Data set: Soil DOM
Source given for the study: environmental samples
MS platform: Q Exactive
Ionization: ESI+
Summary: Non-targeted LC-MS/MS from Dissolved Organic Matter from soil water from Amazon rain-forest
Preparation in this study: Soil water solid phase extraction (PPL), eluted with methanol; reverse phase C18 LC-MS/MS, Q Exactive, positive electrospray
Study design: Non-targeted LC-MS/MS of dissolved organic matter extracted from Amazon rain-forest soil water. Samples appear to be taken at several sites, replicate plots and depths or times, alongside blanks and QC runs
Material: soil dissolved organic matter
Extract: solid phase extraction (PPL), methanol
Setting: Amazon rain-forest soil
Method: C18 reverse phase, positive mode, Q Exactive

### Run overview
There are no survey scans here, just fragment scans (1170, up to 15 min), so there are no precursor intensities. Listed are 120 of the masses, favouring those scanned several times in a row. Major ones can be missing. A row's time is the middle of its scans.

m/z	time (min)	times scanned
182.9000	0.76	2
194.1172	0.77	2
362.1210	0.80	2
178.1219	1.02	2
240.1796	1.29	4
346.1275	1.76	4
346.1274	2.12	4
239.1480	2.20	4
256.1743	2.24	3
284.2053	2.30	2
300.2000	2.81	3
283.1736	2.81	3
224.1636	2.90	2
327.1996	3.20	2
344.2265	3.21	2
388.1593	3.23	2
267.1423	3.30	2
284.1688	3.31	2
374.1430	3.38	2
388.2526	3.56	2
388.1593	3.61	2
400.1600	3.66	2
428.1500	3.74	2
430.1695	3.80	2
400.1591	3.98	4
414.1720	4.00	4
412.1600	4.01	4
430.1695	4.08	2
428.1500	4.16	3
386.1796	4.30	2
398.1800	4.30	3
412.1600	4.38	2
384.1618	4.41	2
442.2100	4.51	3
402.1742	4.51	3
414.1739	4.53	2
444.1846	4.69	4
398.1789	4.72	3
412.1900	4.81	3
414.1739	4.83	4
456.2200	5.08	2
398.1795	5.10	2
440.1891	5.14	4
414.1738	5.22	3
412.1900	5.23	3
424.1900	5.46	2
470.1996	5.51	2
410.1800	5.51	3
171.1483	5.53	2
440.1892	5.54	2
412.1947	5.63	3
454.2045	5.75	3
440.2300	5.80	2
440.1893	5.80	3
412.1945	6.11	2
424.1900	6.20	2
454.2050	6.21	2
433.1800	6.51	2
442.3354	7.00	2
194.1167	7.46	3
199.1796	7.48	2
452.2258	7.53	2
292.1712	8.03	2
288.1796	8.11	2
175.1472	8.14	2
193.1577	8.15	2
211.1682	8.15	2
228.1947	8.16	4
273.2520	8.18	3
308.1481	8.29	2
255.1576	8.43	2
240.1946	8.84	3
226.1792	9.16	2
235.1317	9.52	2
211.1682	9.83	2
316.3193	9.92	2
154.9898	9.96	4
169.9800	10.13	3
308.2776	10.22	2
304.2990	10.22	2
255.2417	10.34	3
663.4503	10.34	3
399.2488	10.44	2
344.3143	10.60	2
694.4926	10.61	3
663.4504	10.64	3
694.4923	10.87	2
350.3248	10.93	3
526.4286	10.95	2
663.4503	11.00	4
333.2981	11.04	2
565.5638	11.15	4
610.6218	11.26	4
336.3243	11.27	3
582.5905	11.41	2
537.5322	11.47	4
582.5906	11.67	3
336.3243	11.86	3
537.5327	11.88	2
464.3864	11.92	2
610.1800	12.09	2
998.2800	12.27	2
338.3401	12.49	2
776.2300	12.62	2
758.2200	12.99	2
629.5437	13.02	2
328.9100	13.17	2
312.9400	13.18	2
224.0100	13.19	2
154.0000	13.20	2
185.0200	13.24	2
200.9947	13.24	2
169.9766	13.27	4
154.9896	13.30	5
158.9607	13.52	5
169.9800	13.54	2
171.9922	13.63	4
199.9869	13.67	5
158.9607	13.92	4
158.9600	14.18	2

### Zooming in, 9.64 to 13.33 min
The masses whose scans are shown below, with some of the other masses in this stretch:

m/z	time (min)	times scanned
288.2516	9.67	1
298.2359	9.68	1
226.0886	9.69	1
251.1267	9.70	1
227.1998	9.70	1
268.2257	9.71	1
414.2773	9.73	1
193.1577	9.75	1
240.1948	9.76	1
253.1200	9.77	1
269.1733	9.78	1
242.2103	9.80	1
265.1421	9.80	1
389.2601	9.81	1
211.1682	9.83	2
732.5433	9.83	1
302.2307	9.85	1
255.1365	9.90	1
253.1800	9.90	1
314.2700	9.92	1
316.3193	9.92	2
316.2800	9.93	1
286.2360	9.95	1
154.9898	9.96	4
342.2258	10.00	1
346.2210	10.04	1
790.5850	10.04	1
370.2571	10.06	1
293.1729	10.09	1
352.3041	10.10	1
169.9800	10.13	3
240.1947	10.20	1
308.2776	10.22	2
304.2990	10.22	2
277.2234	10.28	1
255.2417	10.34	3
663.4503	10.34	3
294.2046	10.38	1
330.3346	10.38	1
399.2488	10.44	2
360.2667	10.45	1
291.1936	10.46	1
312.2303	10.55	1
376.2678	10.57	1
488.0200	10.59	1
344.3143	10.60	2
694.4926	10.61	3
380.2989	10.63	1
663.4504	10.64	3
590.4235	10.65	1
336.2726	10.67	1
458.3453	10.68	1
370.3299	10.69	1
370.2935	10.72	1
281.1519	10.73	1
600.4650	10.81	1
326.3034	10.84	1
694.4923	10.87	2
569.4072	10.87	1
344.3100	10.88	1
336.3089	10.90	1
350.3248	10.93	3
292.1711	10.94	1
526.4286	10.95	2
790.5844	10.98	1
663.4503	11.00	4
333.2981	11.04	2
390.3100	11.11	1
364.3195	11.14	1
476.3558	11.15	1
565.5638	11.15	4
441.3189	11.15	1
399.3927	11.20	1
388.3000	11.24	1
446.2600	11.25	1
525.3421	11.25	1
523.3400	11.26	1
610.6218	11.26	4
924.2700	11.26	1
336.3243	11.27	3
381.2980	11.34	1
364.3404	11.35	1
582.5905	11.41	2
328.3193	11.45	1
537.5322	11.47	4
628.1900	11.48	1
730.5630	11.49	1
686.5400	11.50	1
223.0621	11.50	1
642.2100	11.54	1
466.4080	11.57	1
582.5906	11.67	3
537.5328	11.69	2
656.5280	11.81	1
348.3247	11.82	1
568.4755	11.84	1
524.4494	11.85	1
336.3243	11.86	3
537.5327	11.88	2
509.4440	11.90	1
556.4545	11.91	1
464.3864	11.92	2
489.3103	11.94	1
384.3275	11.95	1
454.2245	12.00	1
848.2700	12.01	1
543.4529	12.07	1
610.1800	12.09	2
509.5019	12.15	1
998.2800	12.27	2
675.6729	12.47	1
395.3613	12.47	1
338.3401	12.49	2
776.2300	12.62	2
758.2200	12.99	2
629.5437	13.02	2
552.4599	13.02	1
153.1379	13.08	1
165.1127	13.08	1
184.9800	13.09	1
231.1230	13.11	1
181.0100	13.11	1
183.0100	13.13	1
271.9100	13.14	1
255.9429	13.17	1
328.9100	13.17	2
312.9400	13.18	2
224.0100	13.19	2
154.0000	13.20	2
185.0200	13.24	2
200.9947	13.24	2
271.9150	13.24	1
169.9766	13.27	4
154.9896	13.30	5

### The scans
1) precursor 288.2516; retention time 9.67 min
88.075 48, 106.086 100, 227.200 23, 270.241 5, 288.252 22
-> Fragments: 270.241 C16H32NO2+, 227.200 C14H27O2+, 106.086 C4H12NO2+, 88.075 C4H10NO+. [M+H]+ of C16H33NO3: Lauryl diethanolamide, CCCCCCCCCCCC(=O)N(CCO)CCO, or an isomer much like it. Likely class: Fatty Acyls.
Ranked candidates for C16H33NO3 [M+H]+:
  16% Lauryl diethanolamide, CCCCCCCCCCCC(=O)N(CCO)CCO
  84% not listed

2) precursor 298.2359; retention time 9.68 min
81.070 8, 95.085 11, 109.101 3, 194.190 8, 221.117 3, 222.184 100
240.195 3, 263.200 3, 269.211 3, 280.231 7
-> Assigned ions: 222.184 C14H24NO+, 194.190 C13H24N+, 95.085 C7H11+, 81.070 C6H9+. Composition C17H32NO3+; not identified further.

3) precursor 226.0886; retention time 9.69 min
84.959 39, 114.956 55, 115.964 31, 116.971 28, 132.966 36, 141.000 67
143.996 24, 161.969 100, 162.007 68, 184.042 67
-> Losses from the precursor: C3H6 to 184.042. Tentative composition C11H16NO2S+. This spectrum alone may not be enough to confirm it. Much of the strong signal is not assigned to this ion.

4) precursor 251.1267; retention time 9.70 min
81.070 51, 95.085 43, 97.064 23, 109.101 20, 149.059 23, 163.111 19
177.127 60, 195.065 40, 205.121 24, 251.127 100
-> Composition C14H19O4+; not identified further.

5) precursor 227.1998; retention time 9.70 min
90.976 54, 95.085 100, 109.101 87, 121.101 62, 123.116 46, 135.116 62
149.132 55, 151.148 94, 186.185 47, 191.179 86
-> Fragments: 151.148 C11H19+, 109.101 C8H13+, 95.085 C7H11+. Likely formula C14H26O2 ([M+H]+, ion C14H27O2+).

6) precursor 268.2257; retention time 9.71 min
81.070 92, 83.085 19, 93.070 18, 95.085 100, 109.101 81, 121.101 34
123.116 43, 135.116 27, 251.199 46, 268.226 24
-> Peaks explained: 95.085 C7H11+, 81.070 C6H9+. Composition C16H30NO2+; not identified further.

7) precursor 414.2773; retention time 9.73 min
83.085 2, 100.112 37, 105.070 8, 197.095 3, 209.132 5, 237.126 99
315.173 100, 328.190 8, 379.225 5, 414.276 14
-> Fragments: 315.173 C23H23O+, 237.126 C17H17O+, 100.112 C6H14N+. Likely formula C29H35NO ([M+H]+, ion C29H36NO+). Likely class: Benzene and substituted derivatives.

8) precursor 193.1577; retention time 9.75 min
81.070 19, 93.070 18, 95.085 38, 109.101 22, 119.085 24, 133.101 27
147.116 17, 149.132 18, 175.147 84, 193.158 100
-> Peaks explained: 175.147 C13H19+, 133.101 C10H13+, 119.085 C9H11+, 109.101 C8H13+, 95.085 C7H11+, 81.070 C6H9+. Composition C13H21O+; not identified further.

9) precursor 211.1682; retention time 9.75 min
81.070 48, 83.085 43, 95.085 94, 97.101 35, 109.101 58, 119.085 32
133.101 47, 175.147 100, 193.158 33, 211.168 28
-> Fragments: 175.147 C13H19+, 109.101 C8H13+, 95.085 C7H11+, 81.070 C6H9+. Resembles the [M+H-H2O]+ spectrum of 3-hydroxylauric acid (CCCCCCCCCC(O)CC(=O)O, m/z 199.1693); the precursor differs by +C. That gives C13H23O2+. Treat the relationship as a lead only.

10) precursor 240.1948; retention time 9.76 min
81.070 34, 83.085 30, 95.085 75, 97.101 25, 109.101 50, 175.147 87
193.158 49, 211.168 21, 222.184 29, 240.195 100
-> Assigned ions: 175.147 C13H19+, 109.101 C8H13+, 95.085 C7H11+. Composition C14H26NO2+; not identified further.

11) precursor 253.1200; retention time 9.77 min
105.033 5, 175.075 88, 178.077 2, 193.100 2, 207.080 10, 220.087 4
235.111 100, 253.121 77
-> Assigned product ions: 235.111 C17H15O+, 175.075 C11H11O2+. Likely formula C17H16O2 ([M+H]+, ion C17H17O2+).

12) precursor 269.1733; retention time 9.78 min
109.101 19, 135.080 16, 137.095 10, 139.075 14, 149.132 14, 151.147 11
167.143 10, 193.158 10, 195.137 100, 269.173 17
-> Assigned product ions: 195.137 C12H19O2+, 151.147 C11H19+, 149.132 C11H17+, 139.075 C8H11O2+, 135.080 C9H11O+, 109.101 C8H13+. Composition C15H25O4+; not identified further.

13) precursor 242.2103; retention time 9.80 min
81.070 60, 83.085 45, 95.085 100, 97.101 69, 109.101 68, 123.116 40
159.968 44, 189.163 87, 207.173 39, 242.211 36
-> Assigned ions: 189.163 C14H21+, 95.085 C7H11+. Composition C14H28NO2+; not identified further.

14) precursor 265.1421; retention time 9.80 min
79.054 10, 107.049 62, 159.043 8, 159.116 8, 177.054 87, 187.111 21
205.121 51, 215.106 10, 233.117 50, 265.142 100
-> Peaks explained: 233.117 C14H17O3+, 205.121 C13H17O2+, 187.111 C13H15O+, 177.054 C10H9O3+, 107.049 C7H7O+, 79.054 C6H7+. Composition C15H21O4+; not identified further.

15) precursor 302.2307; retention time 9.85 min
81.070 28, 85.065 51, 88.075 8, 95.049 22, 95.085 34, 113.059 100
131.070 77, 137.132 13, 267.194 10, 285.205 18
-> Assigned ions: 131.070 C6H11O3+, 113.059 C6H9O2+. Composition C16H32NO4+; not identified further.

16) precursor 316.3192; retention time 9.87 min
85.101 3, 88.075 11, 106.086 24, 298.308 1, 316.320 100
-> Composition C19H42NO2+; not identified further.

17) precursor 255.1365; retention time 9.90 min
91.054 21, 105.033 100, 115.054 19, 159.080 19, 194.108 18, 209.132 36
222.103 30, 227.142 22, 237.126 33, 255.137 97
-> Assigned product ions: 237.126 C17H17O+, 227.142 C16H19O+, 209.132 C16H17+, 159.080 C11H11O+, 105.033 C7H5O+, 91.054 C7H7+. Composition C17H19O2+; not identified further.

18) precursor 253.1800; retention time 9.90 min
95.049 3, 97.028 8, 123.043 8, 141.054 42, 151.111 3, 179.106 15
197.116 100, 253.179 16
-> Assigned product ions: 197.116 C11H17O3+, 141.054 C7H9O3+. Likely formula C15H24O3 ([M+H]+, ion C15H25O3+).
Ranked candidates for C15H24O3 [M+H]+:
  9% 5,7-ditert-butyl-8-oxabicyclo[3.2.1]octane-3,6-dione, CC(C)(C)C1C(=O)C2(C(C)(C)C)CC(=O)CC1O2
  4% CC(C)(C)CC(=O)C=CC=CC(=O)OC(C)(C)C (in silico)
  87% not listed

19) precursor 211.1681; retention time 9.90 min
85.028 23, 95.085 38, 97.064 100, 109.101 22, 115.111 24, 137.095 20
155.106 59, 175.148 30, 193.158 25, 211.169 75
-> Assigned ions: 175.148 C13H19+, 155.106 C9H15O2+, 97.064 C6H9O+, 95.085 C7H11+. Likely formula C13H22O2 ([M+H]+, ion C13H23O2+).
Ranked candidates for C13H22O2 [M+H]+:
  22% 2-heptyl-6-methyl-2,3-dihydropyran-4-one, CCCCCCCC1CC(=O)C=C(C)O1
  16% Cepanone, CCCCCCCCC1OC(C)=CC1=O
  62% not listed

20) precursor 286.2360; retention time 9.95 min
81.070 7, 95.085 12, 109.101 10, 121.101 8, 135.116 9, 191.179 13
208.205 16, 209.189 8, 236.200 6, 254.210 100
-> Assigned product ions: 254.210 C15H28NO2+, 208.205 C14H26N+. Likely formula C16H31NO3 ([M+H]+, ion C16H32NO3+).

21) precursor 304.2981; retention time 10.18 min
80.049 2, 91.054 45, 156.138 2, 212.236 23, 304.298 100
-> Fragments: 212.236 C14H30N+, 91.054 C7H7+. [M]+ of C21H38N: Benzododecinium, CCCCCCCCCCCC[N+](C)(C)Cc1ccccc1, or an isomer much like it. Likely class: Benzene and substituted derivatives.

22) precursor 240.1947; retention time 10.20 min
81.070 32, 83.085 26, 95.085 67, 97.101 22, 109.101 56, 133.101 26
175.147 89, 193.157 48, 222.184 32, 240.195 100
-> Fragment formulas: 175.147 C13H19+, 95.085 C7H11+. Composition C14H26NO2+; not identified further.

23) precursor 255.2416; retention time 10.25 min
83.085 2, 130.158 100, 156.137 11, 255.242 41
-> Assigned ions: 156.137 C9H18NO+, 130.158 C8H20N+. Likely formula C15H30N2O ([M+H]+, ion C15H31N2O+). Likely class: Organic carbonic acids and derivatives.
Ranked candidates for C15H30N2O [M+H]+:
  25% 1,1-dibutyl-3-cyclohexylurea, CCCCN(CCCC)C(=O)NC1CCCCC1
  17% 3-cyclohexyl-1,1-bis(2-methylpropyl)urea, CC(C)CN(CC(C)C)C(=O)NC1CCCCC1
  58% not listed

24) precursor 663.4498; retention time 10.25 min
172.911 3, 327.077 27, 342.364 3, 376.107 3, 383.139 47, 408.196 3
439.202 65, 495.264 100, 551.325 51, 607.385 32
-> Peaks explained: 551.325 C34H48O4P+, 495.264 C30H40O4P+, 439.202 C26H32O4P+, 383.139 C22H24O4P+. Level 3: C42H63O4P | [M+H]+ | Tris(2,4-di-tert-butylphenyl)phosphate or isomer | CC(C)(C)c1cc(C(C)(C)C)ccc1OP(=O)(Oc1ccc(C(C)(C)C)cc1C(C)(C)C)Oc1ccc(C(C)(C)C)cc1C(C)(C)C. Belongs to Organic phosphoric acids and derivatives.

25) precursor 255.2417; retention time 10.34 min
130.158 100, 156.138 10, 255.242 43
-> Assigned product ions: 156.138 C9H18NO+, 130.158 C8H20N+. Likely formula C15H30N2O ([M+H]+, ion C15H31N2O+). Likely class: Organic carbonic acids and derivatives.
Ranked candidates for C15H30N2O [M+H]+:
  25% 1,1-dibutyl-3-cyclohexylurea, CCCCN(CCCC)C(=O)NC1CCCCC1
  17% 3-cyclohexyl-1,1-bis(2-methylpropyl)urea, CC(C)CN(CC(C)C)C(=O)NC1CCCCC1
  58% not listed

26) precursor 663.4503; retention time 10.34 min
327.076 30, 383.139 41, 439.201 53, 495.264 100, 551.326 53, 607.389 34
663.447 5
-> Peaks explained: 495.264 C30H40O4P+, 439.201 C26H32O4P+. [M+H]+, C42H63O4P, CC(C)(C)c1ccc(OP(=O)(Oc2ccc(C(C)(C)C)cc2C(C)(C)C)Oc2ccc(C(C)(C)C)cc2C(C)(C)C)c(C(C)(C)C)c1, Tris(2,4-di-tert-butylphenyl)phosphate [level 2]. (Organic acids and derivatives / Organic phosphoric acids and derivatives)

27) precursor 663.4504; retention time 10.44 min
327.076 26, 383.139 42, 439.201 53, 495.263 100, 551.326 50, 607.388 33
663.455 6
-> Fragments: 495.263 C30H40O4P+, 439.201 C26H32O4P+. Neutral formula C42H63O4P ([M+H]+); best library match Tris(2,4-di-tert-butylphenyl)phosphate, SMILES CC(C)(C)c1ccc(OP(=O)(Oc2ccc(C(C)(C)C)cc2C(C)(C)C)Oc2ccc(C(C)(C)C)cc2C(C)(C)C)c(C(C)(C)C)c1. Isomers are not excluded. Class: Organic acids and derivatives / Organic phosphoric acids and derivatives.

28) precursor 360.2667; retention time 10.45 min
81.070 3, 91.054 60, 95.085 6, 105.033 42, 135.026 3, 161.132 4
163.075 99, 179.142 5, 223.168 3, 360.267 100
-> Low-mass fragments fit 95.085 C7H11+, 91.054 C7H7+. Possible markers: 91.054 (benzyl or tropylium).

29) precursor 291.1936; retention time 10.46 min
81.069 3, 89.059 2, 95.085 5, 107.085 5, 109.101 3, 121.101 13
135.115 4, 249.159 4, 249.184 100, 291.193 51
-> Assigned product ions: 249.184 C16H25O2+, 121.101 C9H13+, 95.085 C7H11+. Composition C18H27O3+; not identified further.

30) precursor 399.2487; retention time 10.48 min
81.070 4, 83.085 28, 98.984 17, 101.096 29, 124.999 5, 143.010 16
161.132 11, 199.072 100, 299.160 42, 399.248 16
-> Peaks explained: 299.160 C12H28O6P+, 199.072 C6H16O5P+. [M+H]+ of C18H39O7P. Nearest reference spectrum Tri(butoxyethyl)phosphate, CCCCOCCOP(=O)(OCCOCCCC)OCCOCCCC; the fit is partial, so an isomer is as likely. (Organic phosphoric acids and derivatives)

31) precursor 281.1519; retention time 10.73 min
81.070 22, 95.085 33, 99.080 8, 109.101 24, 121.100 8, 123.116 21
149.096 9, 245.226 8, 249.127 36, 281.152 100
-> Losses from the precursor: CH4O to 249.127. Composition C19H21O2+; not identified further. A better scan would help confirm this.

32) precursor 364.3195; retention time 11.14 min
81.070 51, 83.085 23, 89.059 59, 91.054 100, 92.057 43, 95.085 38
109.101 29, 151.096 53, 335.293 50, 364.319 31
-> Assigned ions: 335.293 C22H39O2+, 95.085 C7H11+, 91.054 C7H7+, 81.070 C6H9+. Tentative composition C23H42NO2+.

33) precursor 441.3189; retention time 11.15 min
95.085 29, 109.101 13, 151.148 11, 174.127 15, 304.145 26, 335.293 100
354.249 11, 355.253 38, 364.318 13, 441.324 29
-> Likely formula C25H44O6 ([M+H]+, ion C25H45O6+). Likely class: Glycerolipids. A better scan would help confirm this.

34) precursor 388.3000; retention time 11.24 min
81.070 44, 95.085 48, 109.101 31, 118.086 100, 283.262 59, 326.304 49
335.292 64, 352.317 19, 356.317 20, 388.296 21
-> Low-mass fragments fit 118.086 C5H12NO2+, 109.101 C8H13+, 95.085 C7H11+, 81.070 C6H9+.

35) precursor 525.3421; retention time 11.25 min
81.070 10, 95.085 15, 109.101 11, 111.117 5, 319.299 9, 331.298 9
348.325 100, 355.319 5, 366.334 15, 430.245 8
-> Low-mass fragments fit 109.101 C8H13+, 95.085 C7H11+, 81.070 C6H9+.

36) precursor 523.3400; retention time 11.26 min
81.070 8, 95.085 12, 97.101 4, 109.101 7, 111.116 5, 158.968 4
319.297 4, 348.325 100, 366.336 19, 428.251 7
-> Low-mass fragments fit 111.116 C8H15+, 109.101 C8H13+, 95.085 C7H11+, 81.070 C6H9+.

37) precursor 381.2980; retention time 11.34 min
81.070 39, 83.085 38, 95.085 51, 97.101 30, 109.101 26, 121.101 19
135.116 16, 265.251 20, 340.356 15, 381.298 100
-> Fragments: 97.101 C7H13+, 95.085 C7H11+, 83.085 C6H11+, 81.070 C6H9+. Tentative composition C23H41O4+.

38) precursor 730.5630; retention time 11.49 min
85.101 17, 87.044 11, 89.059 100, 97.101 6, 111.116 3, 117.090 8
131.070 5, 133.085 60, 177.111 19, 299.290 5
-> Tentatively CCCCCCCCCCCCCCCOCCOCCOCCOCCOCCOCCOCCOCCOCCOCCOCCO or a related isomer (C37H76O12, [M+NH4]+). Likely class: Organooxygen compounds.
Ranked candidates for C37H76O12 [M+NH4]+:
  41% CCCCCCCCCCCCCCCOCCOCCOCCOCCOCCOCCOCCOCCOCCOCCOCCO
  59% not listed

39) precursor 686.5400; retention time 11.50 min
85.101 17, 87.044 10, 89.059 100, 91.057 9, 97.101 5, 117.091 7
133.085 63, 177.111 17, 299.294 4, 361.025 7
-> Fragments: 133.085 C6H13O3+, 89.059 C4H9O2+, 85.101 C6H13+. Tentatively CCCCCCCCCCCCCCCOCCOCCOCCOCCOCCOCCOCCOCCOCCOCCO or a related isomer (C35H72O11, [M+NH4]+). Likely class: Organooxygen compounds.

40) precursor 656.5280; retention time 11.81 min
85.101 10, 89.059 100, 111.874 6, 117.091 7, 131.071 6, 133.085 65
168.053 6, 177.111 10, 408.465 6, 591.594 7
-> Fragment formulas: 117.091 C6H13O2+, 85.101 C6H13+. Tentatively CCCCCCCCCCCCCCCCOCCOCCOCCOCCOCCOCCOCCOCCOCCO or a related isomer (C34H70O10, [M+NH4]+). Likely class: Organooxygen compounds.

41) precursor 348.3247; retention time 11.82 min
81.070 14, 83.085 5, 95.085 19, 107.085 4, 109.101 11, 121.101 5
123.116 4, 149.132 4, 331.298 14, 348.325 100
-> Assigned product ions: 331.298 C23H39O+, 121.101 C9H13+, 109.101 C8H13+, 95.085 C7H11+, 83.085 C6H11+, 81.070 C6H9+. Composition C23H42NO+; not identified further.

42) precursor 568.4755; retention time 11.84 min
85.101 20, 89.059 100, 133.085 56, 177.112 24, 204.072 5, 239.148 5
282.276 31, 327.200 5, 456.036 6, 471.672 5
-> Peaks explained: 327.200 C14H31O8+, 239.148 C10H23O6+, 85.101 C6H13+. Tentatively CCCCCCCCCCCCCCCCOCCOCCOCCOCCOCCOCCOCCO or a related isomer (C30H62O8, [M+NH4]+). Likely class: Organooxygen compounds.

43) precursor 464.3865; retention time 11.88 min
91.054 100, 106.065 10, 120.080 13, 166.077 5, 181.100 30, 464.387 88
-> Assigned product ions: 181.100 C14H13+, 120.080 C8H10N+, 106.065 C7H8N+, 91.054 C7H7+. Composition C32H50NO+; not identified further.

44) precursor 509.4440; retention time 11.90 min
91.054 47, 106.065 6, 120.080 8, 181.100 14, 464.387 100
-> Fragment formulas: 464.387 C32H50NO+, 181.100 C14H13+, 120.080 C8H10N+, 91.054 C7H7+. Tentative composition C34H57N2O+.
Ranked candidates for C34H53NO [M+NH4]+:
  16% CCCCCCCCCCCCCCCCCCCC(=O)N(Cc1ccccc1)Cc1ccccc1 (in silico)
  84% not listed

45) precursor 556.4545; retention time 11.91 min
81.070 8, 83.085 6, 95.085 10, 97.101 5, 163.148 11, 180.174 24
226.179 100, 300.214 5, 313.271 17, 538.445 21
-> Likely formula C32H61NO6 ([M+H]+, ion C32H62NO6+). Likely class: Glycerolipids.
Ranked candidates for C32H61NO6 [M+H]+:
  10% CCCCCCCCCCCCCCCC(=O)OC(CO)COC(=O)CCCCCCCCCCCC(N)=O (in silico)
  90% not listed

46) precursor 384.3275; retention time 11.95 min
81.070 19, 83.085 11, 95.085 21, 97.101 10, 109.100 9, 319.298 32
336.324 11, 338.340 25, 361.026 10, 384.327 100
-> Losses from the precursor: CH4S to 336.324. Peaks explained: 338.340 C22H44NO+, 319.298 C22H39O+, 95.085 C7H11+, 81.070 C6H9+. Tentative composition C23H46NOS+.

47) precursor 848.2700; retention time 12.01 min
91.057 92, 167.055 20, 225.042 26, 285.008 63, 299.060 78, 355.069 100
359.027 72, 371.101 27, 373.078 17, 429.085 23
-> Likely siloxane background ion.

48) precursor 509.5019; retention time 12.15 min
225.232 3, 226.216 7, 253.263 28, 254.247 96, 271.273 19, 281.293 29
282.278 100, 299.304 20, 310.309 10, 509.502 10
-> Fragments: 282.278 C18H36NO+, 254.247 C16H32NO+. Likely formula C32H64N2O2 ([M+H]+, ion C32H65N2O2+). Likely class: Fatty Acyls.
Ranked candidates for C32H64N2O2 [M+H]+:
  50% N-[2-(tetradecanoylamino)ethyl]hexadecanamide, CCCCCCCCCCCCCCCC(=O)NCCNC(=O)CCCCCCCCCCCCC
  50% not listed

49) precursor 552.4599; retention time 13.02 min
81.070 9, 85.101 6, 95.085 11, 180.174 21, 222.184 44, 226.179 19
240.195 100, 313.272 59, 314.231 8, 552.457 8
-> Assigned ions: 313.272 C19H37O3+, 240.195 C14H26NO2+, 226.179 C13H24NO2+, 222.184 C14H24NO+, 180.174 C12H22N+, 95.085 C7H11+. Composition C33H62NO5+; not identified further. Likely class: Glycerolipids.

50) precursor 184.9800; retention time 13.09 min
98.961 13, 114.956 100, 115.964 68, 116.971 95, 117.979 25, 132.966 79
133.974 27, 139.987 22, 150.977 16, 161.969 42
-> Likely inorganic or metal-containing ion.

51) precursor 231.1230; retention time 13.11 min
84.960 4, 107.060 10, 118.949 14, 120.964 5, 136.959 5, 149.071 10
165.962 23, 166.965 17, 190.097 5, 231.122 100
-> Assigned product ions: 190.097 C10H12N3O+, 149.071 C8H9N2O+, 107.060 C6H7N2+. Tentative composition C12H15N4O+.

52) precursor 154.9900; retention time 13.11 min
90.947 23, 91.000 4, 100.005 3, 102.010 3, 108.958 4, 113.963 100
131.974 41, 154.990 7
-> Likely inorganic or metal-containing ion.

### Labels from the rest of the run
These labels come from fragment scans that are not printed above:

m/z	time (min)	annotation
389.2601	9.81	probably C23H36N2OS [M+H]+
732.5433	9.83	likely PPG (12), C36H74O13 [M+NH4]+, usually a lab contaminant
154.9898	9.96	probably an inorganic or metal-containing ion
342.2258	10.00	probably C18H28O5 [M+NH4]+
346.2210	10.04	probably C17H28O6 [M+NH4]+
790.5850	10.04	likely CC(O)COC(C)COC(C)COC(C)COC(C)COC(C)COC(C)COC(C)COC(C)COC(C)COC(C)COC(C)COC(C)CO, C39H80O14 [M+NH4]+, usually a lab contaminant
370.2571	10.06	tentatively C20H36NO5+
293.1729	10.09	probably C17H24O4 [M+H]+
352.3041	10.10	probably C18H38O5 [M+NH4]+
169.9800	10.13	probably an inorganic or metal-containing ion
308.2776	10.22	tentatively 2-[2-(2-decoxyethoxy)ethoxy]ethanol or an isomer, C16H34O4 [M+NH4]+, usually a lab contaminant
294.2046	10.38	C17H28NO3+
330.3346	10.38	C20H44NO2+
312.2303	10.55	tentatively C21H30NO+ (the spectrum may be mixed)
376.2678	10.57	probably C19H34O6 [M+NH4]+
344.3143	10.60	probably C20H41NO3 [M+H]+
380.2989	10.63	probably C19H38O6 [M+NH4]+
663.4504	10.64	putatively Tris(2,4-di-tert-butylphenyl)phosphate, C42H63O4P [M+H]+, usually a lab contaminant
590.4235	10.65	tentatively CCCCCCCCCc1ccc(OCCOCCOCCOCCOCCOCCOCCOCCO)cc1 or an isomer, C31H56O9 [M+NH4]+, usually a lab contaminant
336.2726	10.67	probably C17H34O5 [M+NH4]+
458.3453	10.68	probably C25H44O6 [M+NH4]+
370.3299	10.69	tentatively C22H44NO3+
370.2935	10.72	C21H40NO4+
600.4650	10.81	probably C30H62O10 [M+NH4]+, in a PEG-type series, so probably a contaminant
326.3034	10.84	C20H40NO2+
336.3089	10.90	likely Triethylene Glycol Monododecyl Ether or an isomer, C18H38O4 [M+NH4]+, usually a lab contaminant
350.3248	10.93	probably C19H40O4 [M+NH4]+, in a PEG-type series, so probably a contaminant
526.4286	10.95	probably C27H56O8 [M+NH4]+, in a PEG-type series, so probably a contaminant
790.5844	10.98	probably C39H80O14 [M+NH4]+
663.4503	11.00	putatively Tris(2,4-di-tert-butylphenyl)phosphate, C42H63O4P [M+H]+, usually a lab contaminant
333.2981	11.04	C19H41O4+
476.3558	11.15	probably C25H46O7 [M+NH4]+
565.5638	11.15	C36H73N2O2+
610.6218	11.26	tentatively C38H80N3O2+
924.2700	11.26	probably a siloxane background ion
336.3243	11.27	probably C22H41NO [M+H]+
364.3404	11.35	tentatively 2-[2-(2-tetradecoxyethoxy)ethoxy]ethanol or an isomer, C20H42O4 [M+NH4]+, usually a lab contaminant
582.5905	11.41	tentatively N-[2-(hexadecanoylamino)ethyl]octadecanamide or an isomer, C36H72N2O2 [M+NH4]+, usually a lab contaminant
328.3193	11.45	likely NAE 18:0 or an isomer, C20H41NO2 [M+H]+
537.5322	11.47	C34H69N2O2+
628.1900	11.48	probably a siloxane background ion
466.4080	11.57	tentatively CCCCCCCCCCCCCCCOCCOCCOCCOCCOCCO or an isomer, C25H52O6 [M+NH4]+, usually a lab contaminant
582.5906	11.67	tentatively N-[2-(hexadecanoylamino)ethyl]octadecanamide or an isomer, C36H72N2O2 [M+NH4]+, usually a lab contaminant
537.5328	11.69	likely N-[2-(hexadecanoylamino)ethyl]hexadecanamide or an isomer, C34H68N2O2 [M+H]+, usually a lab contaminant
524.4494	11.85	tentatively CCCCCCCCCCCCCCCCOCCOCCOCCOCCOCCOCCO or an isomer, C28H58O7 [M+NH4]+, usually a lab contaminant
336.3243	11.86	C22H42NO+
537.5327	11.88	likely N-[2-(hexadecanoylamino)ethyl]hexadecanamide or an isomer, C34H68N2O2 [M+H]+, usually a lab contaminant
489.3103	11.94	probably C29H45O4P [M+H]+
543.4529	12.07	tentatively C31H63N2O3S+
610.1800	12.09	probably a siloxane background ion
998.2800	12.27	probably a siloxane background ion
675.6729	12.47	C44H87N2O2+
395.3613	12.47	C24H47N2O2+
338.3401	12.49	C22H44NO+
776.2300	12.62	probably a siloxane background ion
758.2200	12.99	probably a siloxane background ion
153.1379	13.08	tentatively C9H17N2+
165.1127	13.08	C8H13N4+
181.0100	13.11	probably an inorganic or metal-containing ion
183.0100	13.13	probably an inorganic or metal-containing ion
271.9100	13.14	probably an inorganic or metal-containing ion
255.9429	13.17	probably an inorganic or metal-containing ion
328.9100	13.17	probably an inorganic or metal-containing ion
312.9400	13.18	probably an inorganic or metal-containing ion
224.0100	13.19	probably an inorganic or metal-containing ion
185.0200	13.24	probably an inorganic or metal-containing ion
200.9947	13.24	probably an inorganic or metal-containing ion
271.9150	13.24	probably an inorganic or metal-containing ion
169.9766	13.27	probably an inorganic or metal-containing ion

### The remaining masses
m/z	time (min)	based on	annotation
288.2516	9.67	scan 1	Lauryl diethanolamide or an isomer, C16H33NO3 [M+H]+, usually a lab contaminant
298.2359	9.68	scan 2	C17H32NO3+
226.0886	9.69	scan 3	tentatively C11H16NO2S+ (the spectrum may be mixed)
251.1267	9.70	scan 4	C14H19O4+
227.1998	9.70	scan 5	probably C14H26O2 [M+H]+
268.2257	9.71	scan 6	C16H30NO2+
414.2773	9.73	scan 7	probably C29H35NO [M+H]+
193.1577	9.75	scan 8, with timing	probably [M+H-H2O]+ of the molecule that gives 211.1682 (C13H22O2)
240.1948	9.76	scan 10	C14H26NO2+
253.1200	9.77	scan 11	probably C17H16O2 [M+H]+
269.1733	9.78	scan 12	C15H25O4+
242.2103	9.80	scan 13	C14H28NO2+
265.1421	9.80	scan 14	C15H21O4+
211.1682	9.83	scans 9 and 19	probably C13H22O2 [M+H]+
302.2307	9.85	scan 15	C16H32NO4+
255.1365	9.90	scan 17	C17H19O2+
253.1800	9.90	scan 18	probably C15H24O3 [M+H]+
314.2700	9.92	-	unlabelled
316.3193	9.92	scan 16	C19H42NO2+
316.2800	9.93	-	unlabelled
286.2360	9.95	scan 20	probably C16H31NO3 [M+H]+
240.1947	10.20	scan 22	C14H26NO2+
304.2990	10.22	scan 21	Benzododecinium or an isomer, C21H38N [M]+, usually a lab contaminant
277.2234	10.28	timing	probably [M+Na]+ of the molecule that gives 255.2417 (C15H30N2O)
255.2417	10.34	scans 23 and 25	probably C15H30N2O [M+H]+
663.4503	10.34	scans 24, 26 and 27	putatively Tris(2,4-di-tert-butylphenyl)phosphate, C42H63O4P [M+H]+, usually a lab contaminant
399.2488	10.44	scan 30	tentatively Tri(butoxyethyl)phosphate or an isomer, C18H39O7P [M+H]+, usually a lab contaminant
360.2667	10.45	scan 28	unlabelled
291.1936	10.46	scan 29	C18H27O3+
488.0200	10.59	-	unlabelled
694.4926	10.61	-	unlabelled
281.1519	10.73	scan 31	probably C19H21O2+
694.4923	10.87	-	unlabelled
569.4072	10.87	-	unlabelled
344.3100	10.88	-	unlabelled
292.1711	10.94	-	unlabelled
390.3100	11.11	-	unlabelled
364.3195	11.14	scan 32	tentatively C23H42NO2+
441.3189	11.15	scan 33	probably C25H44O6 [M+H]+
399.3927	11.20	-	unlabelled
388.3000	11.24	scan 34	unlabelled
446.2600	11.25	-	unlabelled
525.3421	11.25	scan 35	unlabelled
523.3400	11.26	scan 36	unlabelled
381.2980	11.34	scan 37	tentatively C23H41O4+
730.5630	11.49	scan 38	tentatively CCCCCCCCCCCCCCCOCCOCCOCCOCCOCCOCCOCCOCCOCCOCCOCCO or an isomer, C37H76O12 [M+NH4]+, usually a lab contaminant
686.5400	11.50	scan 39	tentatively CCCCCCCCCCCCCCCOCCOCCOCCOCCOCCOCCOCCOCCOCCOCCO or an isomer, C35H72O11 [M+NH4]+, usually a lab contaminant
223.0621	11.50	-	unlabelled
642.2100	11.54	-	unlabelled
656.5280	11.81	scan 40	tentatively CCCCCCCCCCCCCCCCOCCOCCOCCOCCOCCOCCOCCOCCOCCO or an isomer, C34H70O10 [M+NH4]+, usually a lab contaminant
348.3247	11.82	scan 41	C23H42NO+
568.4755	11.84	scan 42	tentatively CCCCCCCCCCCCCCCCOCCOCCOCCOCCOCCOCCOCCO or an isomer, C30H62O8 [M+NH4]+, usually a lab contaminant
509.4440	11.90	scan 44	tentatively C34H57N2O+
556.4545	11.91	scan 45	probably C32H61NO6 [M+H]+
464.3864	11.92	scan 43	C32H50NO+
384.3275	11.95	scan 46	tentatively C23H46NOS+
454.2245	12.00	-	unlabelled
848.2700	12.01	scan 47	probably a siloxane background ion
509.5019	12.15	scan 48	probably C32H64N2O2 [M+H]+
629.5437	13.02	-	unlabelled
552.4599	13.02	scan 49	C33H62NO5+
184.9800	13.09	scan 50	probably an inorganic or metal-containing ion
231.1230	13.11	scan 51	tentatively C12H15N4O+
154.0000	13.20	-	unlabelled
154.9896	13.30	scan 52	probably an inorganic or metal-containing ion

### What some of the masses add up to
- At 9.83 min, 2 masses probably come from one molecule, C13H22O2: 211.1682 [M+H]+ and 193.1577 [M+H-H2O]+.
- At 10.34 min, 2 masses probably come from one molecule, C15H30N2O: 255.2417 [M+H]+ and 277.2234 [M+Na]+.